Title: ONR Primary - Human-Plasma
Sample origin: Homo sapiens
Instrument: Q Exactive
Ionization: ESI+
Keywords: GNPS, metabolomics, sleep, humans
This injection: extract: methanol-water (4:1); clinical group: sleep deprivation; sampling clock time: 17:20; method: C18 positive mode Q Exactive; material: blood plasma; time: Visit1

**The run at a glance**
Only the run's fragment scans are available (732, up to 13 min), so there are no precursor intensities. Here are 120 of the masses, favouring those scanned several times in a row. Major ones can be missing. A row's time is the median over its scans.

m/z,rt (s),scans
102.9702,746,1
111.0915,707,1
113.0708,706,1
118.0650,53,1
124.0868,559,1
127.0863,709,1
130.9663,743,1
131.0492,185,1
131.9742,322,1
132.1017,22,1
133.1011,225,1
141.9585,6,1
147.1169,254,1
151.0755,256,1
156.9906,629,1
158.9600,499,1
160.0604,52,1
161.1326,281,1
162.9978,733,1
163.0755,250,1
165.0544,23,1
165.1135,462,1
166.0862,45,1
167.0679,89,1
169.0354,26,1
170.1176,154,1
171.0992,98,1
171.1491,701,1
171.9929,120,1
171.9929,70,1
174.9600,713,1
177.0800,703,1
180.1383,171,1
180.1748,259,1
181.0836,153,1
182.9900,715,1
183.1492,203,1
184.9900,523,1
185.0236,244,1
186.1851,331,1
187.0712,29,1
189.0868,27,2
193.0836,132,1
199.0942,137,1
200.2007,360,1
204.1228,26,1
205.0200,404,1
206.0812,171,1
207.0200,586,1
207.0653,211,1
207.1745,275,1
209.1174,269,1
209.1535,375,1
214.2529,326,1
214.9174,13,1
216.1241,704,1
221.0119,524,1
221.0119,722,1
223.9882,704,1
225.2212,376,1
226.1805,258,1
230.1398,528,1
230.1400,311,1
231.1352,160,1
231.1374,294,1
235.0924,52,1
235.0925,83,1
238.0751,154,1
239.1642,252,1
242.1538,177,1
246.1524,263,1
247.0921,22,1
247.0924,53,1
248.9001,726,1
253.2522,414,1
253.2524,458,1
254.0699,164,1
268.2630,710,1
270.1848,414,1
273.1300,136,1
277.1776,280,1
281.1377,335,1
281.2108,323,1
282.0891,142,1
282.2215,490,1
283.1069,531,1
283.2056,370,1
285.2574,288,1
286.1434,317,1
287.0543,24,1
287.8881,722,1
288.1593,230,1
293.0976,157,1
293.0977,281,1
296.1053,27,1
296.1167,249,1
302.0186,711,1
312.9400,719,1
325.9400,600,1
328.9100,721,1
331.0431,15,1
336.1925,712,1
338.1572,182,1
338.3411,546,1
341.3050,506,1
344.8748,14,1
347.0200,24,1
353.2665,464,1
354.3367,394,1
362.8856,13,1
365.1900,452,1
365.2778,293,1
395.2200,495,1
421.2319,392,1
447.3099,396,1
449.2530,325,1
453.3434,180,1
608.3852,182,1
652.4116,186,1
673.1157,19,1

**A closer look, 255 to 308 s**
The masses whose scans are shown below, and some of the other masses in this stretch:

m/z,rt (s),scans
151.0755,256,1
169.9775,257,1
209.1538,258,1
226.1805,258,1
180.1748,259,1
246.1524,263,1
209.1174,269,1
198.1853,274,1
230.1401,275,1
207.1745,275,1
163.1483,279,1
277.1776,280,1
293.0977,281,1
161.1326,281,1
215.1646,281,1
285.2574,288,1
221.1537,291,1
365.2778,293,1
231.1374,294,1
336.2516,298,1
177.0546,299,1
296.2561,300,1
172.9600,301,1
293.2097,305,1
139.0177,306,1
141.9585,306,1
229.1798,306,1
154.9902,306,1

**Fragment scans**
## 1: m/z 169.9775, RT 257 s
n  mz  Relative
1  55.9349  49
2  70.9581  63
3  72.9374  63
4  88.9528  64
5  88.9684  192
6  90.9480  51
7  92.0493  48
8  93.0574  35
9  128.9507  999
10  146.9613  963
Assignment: Reads as inorganic or metal-containing ion. (p = 0.80)

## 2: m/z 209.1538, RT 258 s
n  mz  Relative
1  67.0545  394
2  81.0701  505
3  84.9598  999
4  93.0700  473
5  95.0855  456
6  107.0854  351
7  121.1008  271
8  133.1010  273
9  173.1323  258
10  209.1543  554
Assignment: The ion is C13H21O2+. (p = 0.99).
Peak formulas, by exact mass:
  m/z 67.0545 C5H7+
  m/z 81.0701 C6H9+
  m/z 93.0700 C7H9+
  m/z 95.0855 C7H11+
  m/z 107.0854 C8H11+
  m/z 121.1008 C9H13+ (C4H8O2 lost)
  m/z 133.1010 C10H13+ (C3H8O2 lost)
  m/z 173.1323 C13H17+ (2 H2O lost)
  m/z 209.1543 C13H21O2+ precursor

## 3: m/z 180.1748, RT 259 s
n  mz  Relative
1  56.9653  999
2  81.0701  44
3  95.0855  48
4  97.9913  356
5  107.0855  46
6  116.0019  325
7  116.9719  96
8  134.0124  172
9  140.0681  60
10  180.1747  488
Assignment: The ion is C12H22N+. Possibly formed in the source. Some main peaks are unassigned, so the spectrum may be mixed.

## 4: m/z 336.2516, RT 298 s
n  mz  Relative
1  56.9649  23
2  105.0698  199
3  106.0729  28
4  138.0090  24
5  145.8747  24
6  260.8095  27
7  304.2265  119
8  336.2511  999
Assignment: Tentative composition C20H34NO3+. This scan alone may not settle the call. (p = 0.85).
Peak formulas, by exact mass:
  m/z 105.0698 C8H9+
  m/z 304.2265 C19H30NO2+ (CH4O lost)
  m/z 336.2511 C20H34NO3+ precursor

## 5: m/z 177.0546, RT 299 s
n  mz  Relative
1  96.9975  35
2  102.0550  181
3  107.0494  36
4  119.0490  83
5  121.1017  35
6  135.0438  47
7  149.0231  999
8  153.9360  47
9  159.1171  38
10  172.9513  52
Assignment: The ion is C10H9O3+. This scan alone may not settle the call. (p = 0.97).
Chance of each structure for C10H10O4 [M+H-H2O]+:
  Monoethyl phthalate, CCOC(=O)c1ccccc1C(=O)O: 24%
  something else: 76%
Peak formulas, by exact mass:
  m/z 119.0490 C8H7O+ (C2H2O2 lost)
  m/z 135.0438 C8H7O2+ (C2H2O lost)
  m/z 149.0231 C8H5O3+ (C2H4 lost)

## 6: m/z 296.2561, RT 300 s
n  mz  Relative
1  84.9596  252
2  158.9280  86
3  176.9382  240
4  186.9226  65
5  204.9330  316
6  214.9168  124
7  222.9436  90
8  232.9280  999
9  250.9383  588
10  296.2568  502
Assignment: Reads as inorganic or metal-containing ion. (p = 0.80)

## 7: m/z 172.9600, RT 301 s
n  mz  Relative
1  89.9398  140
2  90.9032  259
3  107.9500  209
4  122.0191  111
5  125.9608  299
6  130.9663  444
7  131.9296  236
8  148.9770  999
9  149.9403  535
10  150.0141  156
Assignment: Reads as inorganic or metal-containing ion. (p = 0.80)

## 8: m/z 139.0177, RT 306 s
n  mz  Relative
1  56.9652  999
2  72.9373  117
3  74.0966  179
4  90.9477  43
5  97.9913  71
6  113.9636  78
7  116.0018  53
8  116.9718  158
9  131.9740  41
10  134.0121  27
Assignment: Reads as inorganic or metal-containing ion. (p = 0.80)

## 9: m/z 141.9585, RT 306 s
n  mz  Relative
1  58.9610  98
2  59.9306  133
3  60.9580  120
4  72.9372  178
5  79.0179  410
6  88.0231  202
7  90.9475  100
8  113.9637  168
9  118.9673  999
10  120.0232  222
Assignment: Reads as inorganic or metal-containing ion. (p = 0.80)

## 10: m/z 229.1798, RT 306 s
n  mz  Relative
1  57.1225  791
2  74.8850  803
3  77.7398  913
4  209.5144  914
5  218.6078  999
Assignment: Tentative composition C13H25O3+. This scan alone may not settle the call.

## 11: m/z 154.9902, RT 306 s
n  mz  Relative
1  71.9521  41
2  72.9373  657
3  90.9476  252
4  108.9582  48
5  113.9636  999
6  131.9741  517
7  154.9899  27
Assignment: Reads as inorganic or metal-containing ion. (p = 0.80)

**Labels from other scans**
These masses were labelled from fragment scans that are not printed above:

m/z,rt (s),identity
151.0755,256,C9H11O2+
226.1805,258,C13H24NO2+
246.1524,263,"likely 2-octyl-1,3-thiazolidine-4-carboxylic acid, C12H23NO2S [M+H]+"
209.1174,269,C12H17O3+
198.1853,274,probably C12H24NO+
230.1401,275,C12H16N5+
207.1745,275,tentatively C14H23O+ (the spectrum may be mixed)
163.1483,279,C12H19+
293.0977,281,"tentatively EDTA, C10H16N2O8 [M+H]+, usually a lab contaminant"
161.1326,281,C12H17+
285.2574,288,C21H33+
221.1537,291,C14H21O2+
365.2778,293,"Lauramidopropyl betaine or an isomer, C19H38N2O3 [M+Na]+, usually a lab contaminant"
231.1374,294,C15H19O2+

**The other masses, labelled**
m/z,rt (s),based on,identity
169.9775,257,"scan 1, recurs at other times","probably an inorganic or metal-containing ion (perhaps background, or a peak's tail)"
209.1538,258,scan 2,C13H21O2+
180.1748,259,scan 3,probably C12H22N+ (the spectrum may be mixed)
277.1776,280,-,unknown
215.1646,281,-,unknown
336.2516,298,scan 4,tentatively C20H34NO3+
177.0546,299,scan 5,probably C10H9O3+
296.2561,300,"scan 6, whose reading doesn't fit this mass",unknown
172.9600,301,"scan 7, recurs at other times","probably an inorganic or metal-containing ion (perhaps background, or a peak's tail)"
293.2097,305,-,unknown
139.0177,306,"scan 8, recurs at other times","probably an inorganic or metal-containing ion (perhaps background, or a peak's tail)"
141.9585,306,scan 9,probably an inorganic or metal-containing ion
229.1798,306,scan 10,tentatively C13H25O3+
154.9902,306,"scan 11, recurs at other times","probably an inorganic or metal-containing ion (perhaps background, or a peak's tail)"